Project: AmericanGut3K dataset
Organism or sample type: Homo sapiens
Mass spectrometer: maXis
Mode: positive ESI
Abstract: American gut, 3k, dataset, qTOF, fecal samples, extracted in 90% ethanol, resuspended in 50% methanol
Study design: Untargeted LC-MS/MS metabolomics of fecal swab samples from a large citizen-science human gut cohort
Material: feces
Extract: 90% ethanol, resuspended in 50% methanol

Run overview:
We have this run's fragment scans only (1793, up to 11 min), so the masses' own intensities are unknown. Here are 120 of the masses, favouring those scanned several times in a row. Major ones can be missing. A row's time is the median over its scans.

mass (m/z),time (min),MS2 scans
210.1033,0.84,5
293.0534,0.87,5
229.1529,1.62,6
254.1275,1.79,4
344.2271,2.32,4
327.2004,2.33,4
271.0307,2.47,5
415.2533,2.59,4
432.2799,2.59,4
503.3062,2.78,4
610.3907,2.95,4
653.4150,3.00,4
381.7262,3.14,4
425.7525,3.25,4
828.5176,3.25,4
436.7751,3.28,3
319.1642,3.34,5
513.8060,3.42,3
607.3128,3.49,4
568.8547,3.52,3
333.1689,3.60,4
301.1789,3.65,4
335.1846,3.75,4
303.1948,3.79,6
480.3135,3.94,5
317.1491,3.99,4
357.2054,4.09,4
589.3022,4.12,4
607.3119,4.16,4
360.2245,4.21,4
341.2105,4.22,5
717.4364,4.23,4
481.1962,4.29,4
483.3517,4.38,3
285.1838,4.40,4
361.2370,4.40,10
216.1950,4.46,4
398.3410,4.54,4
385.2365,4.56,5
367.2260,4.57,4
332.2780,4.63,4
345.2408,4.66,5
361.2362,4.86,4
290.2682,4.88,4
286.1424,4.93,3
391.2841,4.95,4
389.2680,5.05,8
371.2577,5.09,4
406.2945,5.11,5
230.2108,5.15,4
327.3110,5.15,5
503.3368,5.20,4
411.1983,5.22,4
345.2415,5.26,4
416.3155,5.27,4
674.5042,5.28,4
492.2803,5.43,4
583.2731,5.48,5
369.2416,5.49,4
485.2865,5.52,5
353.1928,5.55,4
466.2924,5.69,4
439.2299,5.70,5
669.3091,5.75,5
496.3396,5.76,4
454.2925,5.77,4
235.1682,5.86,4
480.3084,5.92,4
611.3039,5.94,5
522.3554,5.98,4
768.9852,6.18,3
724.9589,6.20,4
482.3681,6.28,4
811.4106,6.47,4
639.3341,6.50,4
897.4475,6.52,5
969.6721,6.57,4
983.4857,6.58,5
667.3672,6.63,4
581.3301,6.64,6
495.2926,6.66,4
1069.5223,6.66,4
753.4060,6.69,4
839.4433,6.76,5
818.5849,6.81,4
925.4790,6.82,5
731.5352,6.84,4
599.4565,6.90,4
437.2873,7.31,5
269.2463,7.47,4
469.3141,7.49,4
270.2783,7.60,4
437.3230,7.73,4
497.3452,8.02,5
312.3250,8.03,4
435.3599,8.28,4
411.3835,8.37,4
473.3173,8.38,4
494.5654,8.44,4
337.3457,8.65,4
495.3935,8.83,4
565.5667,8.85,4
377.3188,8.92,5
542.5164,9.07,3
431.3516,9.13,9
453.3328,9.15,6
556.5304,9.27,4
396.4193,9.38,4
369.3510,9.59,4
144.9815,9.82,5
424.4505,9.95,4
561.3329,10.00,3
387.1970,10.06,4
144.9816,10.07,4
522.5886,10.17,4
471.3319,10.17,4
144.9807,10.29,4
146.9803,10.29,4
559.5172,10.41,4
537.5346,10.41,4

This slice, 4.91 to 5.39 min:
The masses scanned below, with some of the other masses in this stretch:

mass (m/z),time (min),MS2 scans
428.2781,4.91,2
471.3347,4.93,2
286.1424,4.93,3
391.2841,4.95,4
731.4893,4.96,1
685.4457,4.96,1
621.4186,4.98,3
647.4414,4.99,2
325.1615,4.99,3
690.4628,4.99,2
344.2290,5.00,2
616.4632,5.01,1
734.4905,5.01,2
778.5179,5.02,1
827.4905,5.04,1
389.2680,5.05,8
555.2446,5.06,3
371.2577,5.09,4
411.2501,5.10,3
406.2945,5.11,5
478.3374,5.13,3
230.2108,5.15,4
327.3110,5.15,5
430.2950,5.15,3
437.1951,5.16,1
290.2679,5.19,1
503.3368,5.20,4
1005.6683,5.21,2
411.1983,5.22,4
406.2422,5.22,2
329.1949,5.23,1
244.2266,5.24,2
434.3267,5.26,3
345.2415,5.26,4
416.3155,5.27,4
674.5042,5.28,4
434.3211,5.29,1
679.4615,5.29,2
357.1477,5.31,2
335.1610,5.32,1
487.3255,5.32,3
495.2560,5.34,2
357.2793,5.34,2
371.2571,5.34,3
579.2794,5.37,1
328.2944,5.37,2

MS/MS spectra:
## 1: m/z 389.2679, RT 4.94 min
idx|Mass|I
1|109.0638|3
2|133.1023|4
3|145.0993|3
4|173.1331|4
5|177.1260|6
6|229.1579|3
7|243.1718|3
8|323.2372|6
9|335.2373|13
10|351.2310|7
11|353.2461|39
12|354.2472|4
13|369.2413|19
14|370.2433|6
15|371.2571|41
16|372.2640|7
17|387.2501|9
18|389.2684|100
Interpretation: Ion formula C24H37O4+; adduct and structure open. Class: Steroids and steroid derivatives.
Fragment ions: 389.2684 C24H37O4+ precursor | 372.2640 C24H36O3+• | 371.2571 C24H35O3+ (loss of H2O) | 353.2461 C24H33O2+ (loss of 2 H2O) | 335.2373 C24H31O+ (loss of 3 H2O) | 323.2372 C23H31O+ | 229.1579 C16H21O+ (loss of C8H16O3) | 177.1260 C12H17O+ | 173.1331 C13H17+ | 109.0638 C7H9O+

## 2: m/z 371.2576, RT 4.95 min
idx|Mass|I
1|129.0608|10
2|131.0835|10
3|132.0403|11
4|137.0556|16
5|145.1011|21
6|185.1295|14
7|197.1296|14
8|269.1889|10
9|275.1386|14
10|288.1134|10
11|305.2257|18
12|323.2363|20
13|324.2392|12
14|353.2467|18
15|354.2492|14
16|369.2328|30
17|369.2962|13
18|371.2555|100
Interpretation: Tentative composition C24H35O3+.

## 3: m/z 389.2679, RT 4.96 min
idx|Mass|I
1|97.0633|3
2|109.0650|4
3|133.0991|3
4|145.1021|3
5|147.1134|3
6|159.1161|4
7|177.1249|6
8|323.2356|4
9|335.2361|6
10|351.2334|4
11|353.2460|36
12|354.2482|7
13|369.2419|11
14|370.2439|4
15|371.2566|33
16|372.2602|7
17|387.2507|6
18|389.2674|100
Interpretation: Ion formula C24H37O4+; adduct and structure open. Class: Steroids and steroid derivatives.
Fragment ions: 389.2674 C24H37O4+ precursor | 371.2566 C24H35O3+ (loss of H2O) | 353.2460 C24H33O2+ (loss of 2 H2O) | 335.2361 C24H31O+ (loss of 3 H2O) | 323.2356 C23H31O+ | 159.1161 C12H15+ | 109.0650 C7H9O+

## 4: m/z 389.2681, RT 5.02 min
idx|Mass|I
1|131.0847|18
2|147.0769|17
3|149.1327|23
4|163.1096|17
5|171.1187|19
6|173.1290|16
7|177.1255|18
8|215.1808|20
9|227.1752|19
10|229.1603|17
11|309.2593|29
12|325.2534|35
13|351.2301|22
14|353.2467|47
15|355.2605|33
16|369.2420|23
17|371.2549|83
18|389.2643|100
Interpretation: Precursor loses 2 H2O to 353.2467. Small ions: 149.1327 C11H17+, 131.0847 C10H11+.

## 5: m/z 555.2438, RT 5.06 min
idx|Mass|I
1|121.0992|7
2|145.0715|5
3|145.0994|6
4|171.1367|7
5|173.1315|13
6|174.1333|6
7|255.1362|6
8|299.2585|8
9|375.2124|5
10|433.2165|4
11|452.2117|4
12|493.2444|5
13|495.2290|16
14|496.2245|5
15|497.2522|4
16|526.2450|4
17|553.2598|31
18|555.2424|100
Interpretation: Tentative composition C25H40NaO12+. A better scan would help confirm this.

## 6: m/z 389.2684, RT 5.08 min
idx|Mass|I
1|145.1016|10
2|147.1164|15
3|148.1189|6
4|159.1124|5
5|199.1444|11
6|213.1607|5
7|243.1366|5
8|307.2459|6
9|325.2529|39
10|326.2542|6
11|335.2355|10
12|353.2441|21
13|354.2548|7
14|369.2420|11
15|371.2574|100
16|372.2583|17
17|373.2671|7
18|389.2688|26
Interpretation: Tentatively 3,12-Diketocholanic acid, CC(CCC(=O)O)C1CCC2C3CCC4CC(=O)CCC4(C)C3CC(=O)C12C or a related isomer (C24H36O4, [M+H]+). Class: Steroids and steroid derivatives.
Fragment ions: 389.2688 C24H37O4+ precursor | 371.2574 C24H35O3+ (loss of H2O) | 335.2355 C24H31O+ (loss of 3 H2O) | 325.2529 C23H33O+ (loss of CH2O2 + H2O) | 243.1366 C16H19O2+ (loss of C8H18O2) | 147.1164 C11H15+ | 145.1016 C11H13+
Chance of each structure for C24H36O4 [M+H]+: 3,12-Diketocholanic acid, CC(CCC(=O)O)C1CCC2C3CCC4CC(=O)CCC4(C)C3CC(=O)C12C 0.32 | 7,12-Dioxo-5beta-cholan-24-oic acid, CC(CCC(=O)O)C1CCC2C3C(=O)CC4CCCCC4(C)C3CC(=O)C12C 0.05 | none of these 0.63

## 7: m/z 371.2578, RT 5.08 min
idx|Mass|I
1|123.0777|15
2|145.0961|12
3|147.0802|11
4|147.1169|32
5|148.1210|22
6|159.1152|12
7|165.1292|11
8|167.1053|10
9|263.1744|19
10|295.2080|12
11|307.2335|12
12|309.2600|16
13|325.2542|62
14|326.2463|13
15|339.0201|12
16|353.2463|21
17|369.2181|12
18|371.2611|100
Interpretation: Appears at about the same time as scan 6, and together they fit one molecule, C24H36O4, as [M+H]+ there and [M+H-H2O]+ here. Going by this scan only: Precursor loses H2O to 353.2463. Small ions: 147.1169 C11H15+, 145.0961 C6H13N2O2+.

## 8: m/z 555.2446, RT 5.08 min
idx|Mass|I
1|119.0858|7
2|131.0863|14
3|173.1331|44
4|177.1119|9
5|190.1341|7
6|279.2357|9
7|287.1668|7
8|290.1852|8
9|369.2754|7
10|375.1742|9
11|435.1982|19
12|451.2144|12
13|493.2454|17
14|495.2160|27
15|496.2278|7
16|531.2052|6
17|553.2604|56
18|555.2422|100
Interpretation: Tentative composition C25H40NaO12+. A better scan would help confirm this.
Fragment ions: 555.2422 C25H40NaO12+ precursor | 495.2160 C23H36NaO10+ (loss of C2H4O2) | 190.1341 C13H18O+• | 177.1119 C8H17O4+ | 173.1331 C13H17+ | 131.0863 C10H11+ | 119.0858 C9H11+

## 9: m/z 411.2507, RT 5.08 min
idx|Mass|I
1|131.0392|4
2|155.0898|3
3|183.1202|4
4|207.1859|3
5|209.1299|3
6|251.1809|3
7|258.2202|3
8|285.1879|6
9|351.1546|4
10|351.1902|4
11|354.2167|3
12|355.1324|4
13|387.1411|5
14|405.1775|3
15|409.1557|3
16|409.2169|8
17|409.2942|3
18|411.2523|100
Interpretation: Elutes with scan 6, and together they fit one molecule, C24H36O4, as [M+H]+ there and [M+Na]+ here. So this ion is probably C24H36NaO4+.

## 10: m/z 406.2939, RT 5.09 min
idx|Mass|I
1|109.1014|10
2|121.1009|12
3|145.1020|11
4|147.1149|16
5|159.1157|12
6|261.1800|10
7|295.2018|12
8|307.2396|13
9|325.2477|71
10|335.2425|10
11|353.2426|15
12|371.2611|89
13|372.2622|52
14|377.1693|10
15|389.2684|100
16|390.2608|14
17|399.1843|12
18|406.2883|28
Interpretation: Elutes with scan 6, and together they fit one molecule, C24H36O4, as [M+H]+ there and [M+NH4]+ here. That would make the ion C24H40NO4+.

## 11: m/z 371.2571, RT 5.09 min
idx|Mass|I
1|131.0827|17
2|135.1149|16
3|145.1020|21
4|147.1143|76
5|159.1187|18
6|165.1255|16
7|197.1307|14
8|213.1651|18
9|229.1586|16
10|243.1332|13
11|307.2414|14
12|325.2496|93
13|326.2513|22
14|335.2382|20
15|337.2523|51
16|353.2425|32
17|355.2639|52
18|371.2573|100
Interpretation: Comes out with scan 6, and together they fit one molecule, C24H36O4, as [M+H]+ there and [M+H-H2O]+ here. That would make the ion C24H35O3+.

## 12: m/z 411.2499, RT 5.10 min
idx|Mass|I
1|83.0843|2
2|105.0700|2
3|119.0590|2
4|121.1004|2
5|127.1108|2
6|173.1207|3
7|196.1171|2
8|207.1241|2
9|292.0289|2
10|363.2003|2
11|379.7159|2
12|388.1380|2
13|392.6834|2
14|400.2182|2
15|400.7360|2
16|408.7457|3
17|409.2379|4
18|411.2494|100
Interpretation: Elutes with scan 6, and the two masses fit one molecule, C24H36O4, as [M+H]+ there and [M+Na]+ here. That would make the ion C24H36NaO4+.

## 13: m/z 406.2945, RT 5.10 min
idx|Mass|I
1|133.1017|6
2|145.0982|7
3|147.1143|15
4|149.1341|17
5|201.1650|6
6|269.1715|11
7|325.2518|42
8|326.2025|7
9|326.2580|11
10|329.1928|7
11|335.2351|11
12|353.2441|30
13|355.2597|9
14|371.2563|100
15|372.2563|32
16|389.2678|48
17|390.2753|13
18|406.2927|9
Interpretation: Appears at about the same time as scan 6, and together they fit one molecule, C24H36O4, as [M+H]+ there and [M+NH4]+ here. So this ion is probably C24H40NO4+.
Fragment ions: 406.2927 C24H40NO4+ precursor | 390.2753 C24H38O4+• | 389.2678 C24H37O4+ (loss of NH3) | 371.2563 C24H35O3+ (loss of H2O + NH3) | 335.2351 C24H31O+ | 325.2518 C23H33O+ | 133.1017 C10H13+
Chance of each structure for C24H36O4 [M+NH4]+: 3,12-Diketocholanic acid, CC(CCC(=O)O)C1CCC2C3CCC4CC(=O)CCC4(C)C3CC(=O)C12C 0.30 | 3,7-Diketocholanic acid, CC(CCC(=O)O)C1CCC2C3C(=O)CC4CC(=O)CCC4(C)C3CCC12C 0.11 | 3,6-Diketocholanic acid, CC(CCC(=O)O)C1CCC2C3CC(=O)C4CC(=O)CCC4(C)C3CCC12C 0.03 | CC(CCC(=O)O)C1CCC2C3CCC4CCCC(=O)C4(C)C3CC(=O)C12C 0.03 | none of these 0.53

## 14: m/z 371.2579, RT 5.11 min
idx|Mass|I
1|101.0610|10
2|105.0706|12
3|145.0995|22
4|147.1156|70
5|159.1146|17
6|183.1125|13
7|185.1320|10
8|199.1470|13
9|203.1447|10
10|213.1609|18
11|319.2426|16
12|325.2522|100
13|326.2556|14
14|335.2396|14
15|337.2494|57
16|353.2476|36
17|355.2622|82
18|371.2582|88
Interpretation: Appears at about the same time as scan 6, and together they fit one molecule, C24H36O4, as [M+H]+ there and [M+H-H2O]+ here. That would make the ion C24H35O3+.

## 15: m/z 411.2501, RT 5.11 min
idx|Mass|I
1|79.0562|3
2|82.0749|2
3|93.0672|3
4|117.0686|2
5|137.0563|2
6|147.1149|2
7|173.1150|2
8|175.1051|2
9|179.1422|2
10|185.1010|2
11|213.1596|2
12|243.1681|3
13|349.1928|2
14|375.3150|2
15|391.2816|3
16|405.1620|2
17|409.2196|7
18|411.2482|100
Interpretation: Elutes with scan 6, and the two masses fit one molecule, C24H36O4, as [M+H]+ there and [M+Na]+ here. So this ion is probably C24H36NaO4+.

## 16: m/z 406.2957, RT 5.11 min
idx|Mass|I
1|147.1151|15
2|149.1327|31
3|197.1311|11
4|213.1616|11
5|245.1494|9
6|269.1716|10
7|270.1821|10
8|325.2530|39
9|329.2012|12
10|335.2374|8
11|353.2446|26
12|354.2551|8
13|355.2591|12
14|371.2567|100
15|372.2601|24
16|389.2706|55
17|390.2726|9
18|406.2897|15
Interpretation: Elutes with scan 6, and together they fit one molecule, C24H36O4, as [M+H]+ there and [M+NH4]+ here. The ion is then C24H40NO4+.
Fragment ions: 406.2897 C24H40NO4+ precursor | 371.2567 C24H35O3+ (loss of H2O + NH3) | 353.2446 C24H33O2+ (loss of 2 H2O + NH3) | 335.2374 C24H31O+ | 325.2530 C23H33O+ | 197.1311 C15H17+ | 149.1327 C11H17+
Chance of each structure for C24H36O4 [M+NH4]+: 3,12-Diketocholanic acid, CC(CCC(=O)O)C1CCC2C3CCC4CC(=O)CCC4(C)C3CC(=O)C12C 0.22 | 3,7-Diketocholanic acid, CC(CCC(=O)O)C1CCC2C3C(=O)CC4CC(=O)CCC4(C)C3CCC12C 0.10 | CC(C=CC(=O)O)C1CCC2C3C(=O)CC4CC(O)CCC4(C)C3CCC12C 0.03 | none of these 0.65

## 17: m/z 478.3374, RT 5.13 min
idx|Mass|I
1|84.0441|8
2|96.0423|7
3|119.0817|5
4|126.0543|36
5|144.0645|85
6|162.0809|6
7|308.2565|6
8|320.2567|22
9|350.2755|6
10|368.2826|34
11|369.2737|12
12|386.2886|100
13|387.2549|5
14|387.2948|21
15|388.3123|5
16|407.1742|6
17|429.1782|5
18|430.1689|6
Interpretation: Small ions: 144.0645 C6H10NO3+, 84.0441 C4H6NO+.

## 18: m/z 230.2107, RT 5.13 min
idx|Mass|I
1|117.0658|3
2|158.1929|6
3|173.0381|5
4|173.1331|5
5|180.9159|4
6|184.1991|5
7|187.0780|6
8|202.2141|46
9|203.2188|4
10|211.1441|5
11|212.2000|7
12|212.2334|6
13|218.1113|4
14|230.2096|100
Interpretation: Tentative composition C13H28NO2+.

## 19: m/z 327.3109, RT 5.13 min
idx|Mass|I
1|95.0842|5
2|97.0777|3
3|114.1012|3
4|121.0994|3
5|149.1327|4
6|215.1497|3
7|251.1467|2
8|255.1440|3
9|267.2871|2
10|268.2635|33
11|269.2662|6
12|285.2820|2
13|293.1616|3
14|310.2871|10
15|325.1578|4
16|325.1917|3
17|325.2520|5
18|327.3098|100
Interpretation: Tentative composition C18H39N4O+.
Fragment ions: 327.3098 C18H39N4O+ precursor | 268.2635 C17H34NO+ (loss of CH5N3) | 149.1327 C11H17+
Chance of each structure for C18H38N4O [M+H]+: N-[4-(diaminomethylideneamino)butyl]tridecanamide, CCCCCCCCCCCCC(=O)NCCCCNC(=N)N (in silico) 0.08 | 5-(diaminomethylideneamino)-N-dodecylpentanamide, CCCCCCCCCCCCNC(=O)CCCCN=C(N)N 0.06 | N-[3-(diaminomethylideneamino)propyl]tetradecanamide, CCCCCCCCCCCCCC(=O)NCCCN=C(N)N 0.05 | none of these 0.81

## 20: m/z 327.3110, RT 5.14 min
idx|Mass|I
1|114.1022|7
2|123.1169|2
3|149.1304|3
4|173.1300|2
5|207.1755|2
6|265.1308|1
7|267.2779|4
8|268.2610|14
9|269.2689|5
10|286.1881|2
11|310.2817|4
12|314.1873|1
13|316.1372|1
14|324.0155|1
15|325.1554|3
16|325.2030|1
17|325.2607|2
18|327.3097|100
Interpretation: Tentative composition C18H39N4O+.
Fragment ions: 327.3097 C18H39N4O+ precursor | 269.2689 C15H33N4+ (loss of C3H6O) | 267.2779 C17H35N2+ (loss of CH4N2O) | 123.1169 C9H15+ | 114.1022 C5H12N3+
Chance of each structure for C18H38N4O [M+H]+: N-[4-(diaminomethylideneamino)butyl]tridecanamide, CCCCCCCCCCCCC(=O)NCCCCNC(=N)N (in silico) 0.11 | N-[3-(diaminomethylideneamino)propyl]tetradecanamide, CCCCCCCCCCCCCC(=O)NCCCN=C(N)N 0.03 | none of these 0.86

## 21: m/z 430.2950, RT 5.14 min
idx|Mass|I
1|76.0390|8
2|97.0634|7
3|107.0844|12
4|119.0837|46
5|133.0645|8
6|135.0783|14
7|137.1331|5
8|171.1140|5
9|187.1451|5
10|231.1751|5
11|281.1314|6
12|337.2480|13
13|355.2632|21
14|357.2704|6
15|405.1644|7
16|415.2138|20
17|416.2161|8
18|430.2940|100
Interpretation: Tentative composition C26H40NO4+.

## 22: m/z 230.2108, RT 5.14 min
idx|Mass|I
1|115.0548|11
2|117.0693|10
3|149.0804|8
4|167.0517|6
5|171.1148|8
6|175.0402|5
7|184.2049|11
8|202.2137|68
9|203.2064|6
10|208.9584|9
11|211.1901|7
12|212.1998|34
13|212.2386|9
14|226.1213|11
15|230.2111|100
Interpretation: Tentative composition C13H28NO2+.

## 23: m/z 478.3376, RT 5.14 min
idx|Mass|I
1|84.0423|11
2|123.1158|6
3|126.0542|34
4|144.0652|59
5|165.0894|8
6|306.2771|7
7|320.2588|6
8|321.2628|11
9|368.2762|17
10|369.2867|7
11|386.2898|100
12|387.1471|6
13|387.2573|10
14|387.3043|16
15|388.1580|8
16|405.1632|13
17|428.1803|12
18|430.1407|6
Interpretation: Small ions: 144.0652 C6H10NO3+, 123.1158 C9H15+.

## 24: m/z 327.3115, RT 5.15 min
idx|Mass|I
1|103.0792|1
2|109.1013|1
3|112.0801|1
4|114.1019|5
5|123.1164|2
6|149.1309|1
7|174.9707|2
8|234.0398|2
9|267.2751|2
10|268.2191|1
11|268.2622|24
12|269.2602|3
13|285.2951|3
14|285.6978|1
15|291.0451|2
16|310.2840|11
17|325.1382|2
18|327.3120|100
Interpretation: C18H39N4O+; most likely C18H38N4O as [M+H]+. No structure assigned.
Fragment ions: 327.3120 C18H39N4O+ precursor | 310.2840 C18H36N3O+ (loss of NH3) | 268.2622 C17H34NO+ (loss of CH5N3) | 123.1164 C9H15+ | 114.1019 C5H12N3+ | 109.1013 C8H13+
Chance of each structure for C18H38N4O [M+H]+: 5-(diaminomethylideneamino)-N-dodecylpentanamide, CCCCCCCCCCCCNC(=O)CCCCN=C(N)N 0.11 | N-[3-(diaminomethylideneamino)propyl]tetradecanamide, CCCCCCCCCCCCCC(=O)NCCCN=C(N)N 0.07 | N-[4-(diaminomethylideneamino)butyl]tridecanamide, CCCCCCCCCCCCC(=O)NCCCCNC(=N)N (in silico) 0.05 | none of these 0.77

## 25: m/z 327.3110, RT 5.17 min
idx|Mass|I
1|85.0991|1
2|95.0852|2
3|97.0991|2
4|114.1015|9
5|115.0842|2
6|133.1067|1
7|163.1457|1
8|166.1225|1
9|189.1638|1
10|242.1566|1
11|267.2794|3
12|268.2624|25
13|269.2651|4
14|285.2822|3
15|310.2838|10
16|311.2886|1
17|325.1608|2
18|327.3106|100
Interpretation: C18H39N4O+; most likely C18H38N4O as [M+H]+. No structure assigned.
Fragment ions: 327.3106 C18H39N4O+ precursor | 310.2838 C18H36N3O+ (loss of NH3) | 268.2624 C17H34NO+ (loss of CH5N3) | 267.2794 C17H35N2+ (loss of CH4N2O) | 166.1225 C10H16NO+ | 114.1015 C5H12N3+ | 95.0852 C7H11+
Chance of each structure for C18H38N4O [M+H]+: N-[4-(diaminomethylideneamino)butyl]tridecanamide, CCCCCCCCCCCCC(=O)NCCCCNC(=N)N (in silico) 0.14 | none of these 0.86

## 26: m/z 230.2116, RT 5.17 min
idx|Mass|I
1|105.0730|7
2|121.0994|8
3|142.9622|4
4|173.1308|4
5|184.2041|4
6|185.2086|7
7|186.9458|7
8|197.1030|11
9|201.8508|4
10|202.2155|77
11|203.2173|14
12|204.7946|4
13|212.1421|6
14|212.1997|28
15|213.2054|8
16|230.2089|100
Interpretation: Precursor loses H2O to 212.1997, CO to 202.2155. Ranked ion formulas (unconfirmed): C13H28NO2+ 0.74. The first would be C13H27NO2 as [M+H]+. Under C13H28NO2+: assigned product ions: 212.1997 C13H26NO+, 202.2155 C12H28NO+.

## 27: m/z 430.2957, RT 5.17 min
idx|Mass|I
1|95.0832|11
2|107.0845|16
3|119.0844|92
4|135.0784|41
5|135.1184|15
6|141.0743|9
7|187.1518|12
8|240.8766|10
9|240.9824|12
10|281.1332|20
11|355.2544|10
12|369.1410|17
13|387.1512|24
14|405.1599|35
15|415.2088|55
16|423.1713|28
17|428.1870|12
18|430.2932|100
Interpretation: Tentative composition C26H40NO4+. Some main peaks are unassigned, so the spectrum may be mixed.

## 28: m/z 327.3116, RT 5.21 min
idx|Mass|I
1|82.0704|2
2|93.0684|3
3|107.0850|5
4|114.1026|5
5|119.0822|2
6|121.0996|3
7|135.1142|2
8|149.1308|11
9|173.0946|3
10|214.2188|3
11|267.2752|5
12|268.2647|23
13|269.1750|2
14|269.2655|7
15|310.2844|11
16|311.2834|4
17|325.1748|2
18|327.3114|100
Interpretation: Ion formula C18H39N4O+; adduct and structure open. A better scan would help confirm this.

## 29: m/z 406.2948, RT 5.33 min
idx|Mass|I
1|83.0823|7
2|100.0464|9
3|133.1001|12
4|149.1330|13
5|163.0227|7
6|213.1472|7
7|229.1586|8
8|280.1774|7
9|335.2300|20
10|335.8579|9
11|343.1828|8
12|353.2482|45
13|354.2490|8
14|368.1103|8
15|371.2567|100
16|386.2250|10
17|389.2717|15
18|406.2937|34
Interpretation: This mass peaks at the same time as that of scan 6, and the two masses fit one molecule, C24H36O4, as [M+H]+ there and [M+NH4]+ here. That would make the ion C24H40NO4+.
Fragment ions: 406.2937 C24H40NO4+ precursor | 371.2567 C24H35O3+ (loss of H2O + NH3) | 353.2482 C24H33O2+ (loss of 2 H2O + NH3) | 229.1586 C16H21O+ (loss of C8H19NO3) | 213.1472 C12H21O3+ (loss of C12H19NO) | 149.1330 C11H17+ | 133.1001 C10H13+
Chance of each structure for C24H36O4 [M+NH4]+: 3,12-Diketocholanic acid, CC(CCC(=O)O)C1CCC2C3CCC4CC(=O)CCC4(C)C3CC(=O)C12C 0.26 | 3,7-Diketocholanic acid, CC(CCC(=O)O)C1CCC2C3C(=O)CC4CC(=O)CCC4(C)C3CCC12C 0.07 | 3beta-Hydroxy-19-oxochol-5-en-24-oic Acid, CC(CCC(=O)O)C1CCC2C3CC=C4CC(O)CCC4(C=O)C3CCC12C 0.06 | CC(CCC(=O)O)C1CCC2C3CCC4CC(=O)C(=O)CC4(C)C3CCC12C 0.04 | none of these 0.57

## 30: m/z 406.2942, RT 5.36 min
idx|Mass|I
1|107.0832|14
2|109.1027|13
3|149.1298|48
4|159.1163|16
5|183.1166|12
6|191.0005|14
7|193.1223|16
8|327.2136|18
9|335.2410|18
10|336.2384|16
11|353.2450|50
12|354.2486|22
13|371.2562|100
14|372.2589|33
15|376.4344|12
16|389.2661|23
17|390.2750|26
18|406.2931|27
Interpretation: This mass peaks at the same time as that of scan 6, and the two masses fit one molecule, C24H36O4, as [M+H]+ there and [M+NH4]+ here. So this ion is probably C24H40NO4+.

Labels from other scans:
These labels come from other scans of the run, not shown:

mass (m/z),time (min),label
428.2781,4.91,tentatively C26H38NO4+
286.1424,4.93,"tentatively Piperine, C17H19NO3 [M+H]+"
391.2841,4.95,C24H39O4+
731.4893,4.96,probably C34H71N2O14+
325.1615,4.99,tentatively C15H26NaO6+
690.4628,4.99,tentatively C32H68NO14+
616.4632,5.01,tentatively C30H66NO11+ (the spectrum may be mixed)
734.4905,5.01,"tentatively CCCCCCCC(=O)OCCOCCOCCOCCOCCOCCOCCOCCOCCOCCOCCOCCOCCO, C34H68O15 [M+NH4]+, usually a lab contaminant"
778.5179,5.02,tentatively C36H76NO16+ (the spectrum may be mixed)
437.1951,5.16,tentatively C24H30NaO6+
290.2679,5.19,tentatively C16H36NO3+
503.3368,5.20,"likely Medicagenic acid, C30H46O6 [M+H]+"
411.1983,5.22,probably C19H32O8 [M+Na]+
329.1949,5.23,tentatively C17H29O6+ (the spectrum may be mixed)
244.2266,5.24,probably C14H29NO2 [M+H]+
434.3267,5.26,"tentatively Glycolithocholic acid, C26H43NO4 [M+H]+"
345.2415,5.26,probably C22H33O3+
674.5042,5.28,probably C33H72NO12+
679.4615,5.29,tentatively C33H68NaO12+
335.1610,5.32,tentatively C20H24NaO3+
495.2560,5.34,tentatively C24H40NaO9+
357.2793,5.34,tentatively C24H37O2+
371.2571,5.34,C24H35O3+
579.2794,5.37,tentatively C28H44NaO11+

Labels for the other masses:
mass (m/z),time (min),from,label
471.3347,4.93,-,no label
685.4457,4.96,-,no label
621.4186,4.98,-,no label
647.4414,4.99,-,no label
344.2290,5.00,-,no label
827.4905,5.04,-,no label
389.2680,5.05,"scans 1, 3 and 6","tentatively 3,12-Diketocholanic acid or an isomer, C24H36O4 [M+H]+"
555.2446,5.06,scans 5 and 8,tentatively C25H40NaO12+
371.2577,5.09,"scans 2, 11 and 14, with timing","probably [M+H-H2O]+ of the molecule that gives 389.2680 (tentatively 3,12-Diketocholanic acid or an isomer)"
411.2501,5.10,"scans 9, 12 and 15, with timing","probably [M+Na]+ of the molecule that gives 389.2680 (tentatively 3,12-Diketocholanic acid or an isomer)"
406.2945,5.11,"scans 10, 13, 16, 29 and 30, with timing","probably [M+NH4]+ of the molecule that gives 389.2680 (tentatively 3,12-Diketocholanic acid or an isomer)"
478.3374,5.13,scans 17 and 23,no label
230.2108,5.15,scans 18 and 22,tentatively C13H28NO2+
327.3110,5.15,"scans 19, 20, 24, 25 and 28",probably C18H38N4O [M+H]+
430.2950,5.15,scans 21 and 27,tentatively C26H40NO4+
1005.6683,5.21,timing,probably [2M+H]+ of the molecule that gives 503.3368 (likely Medicagenic acid)
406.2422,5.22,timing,probably [M+NH4]+ of the molecule that gives 411.1983 (C19H32O8)
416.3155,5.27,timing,probably [M+H-H2O]+ of the molecule that gives 434.3267 (tentatively Glycolithocholic acid)
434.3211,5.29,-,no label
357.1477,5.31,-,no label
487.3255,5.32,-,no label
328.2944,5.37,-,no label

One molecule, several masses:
- At 5.05 min, 4 masses probably come from one molecule, tentatively 3,12-Diketocholanic acid or an isomer (C24H36O4): 389.2680 [M+H]+, 411.2501 [M+Na]+, 406.2945 [M+NH4]+ and 371.2577 [M+H-H2O]+.
- At 5.20 min, 2 masses probably come from one molecule, likely Medicagenic acid (C30H46O6): 503.3368 [M+H]+ and 1005.6683 [2M+H]+.
- At 5.22 min, 2 masses probably come from one molecule, C19H32O8: 411.1983 [M+Na]+ and 406.2422 [M+NH4]+.
- At 5.26 min, 2 masses probably come from one molecule, tentatively Glycolithocholic acid (C26H43NO4): 434.3267 [M+H]+ and 416.3155 [M+H-H2O]+.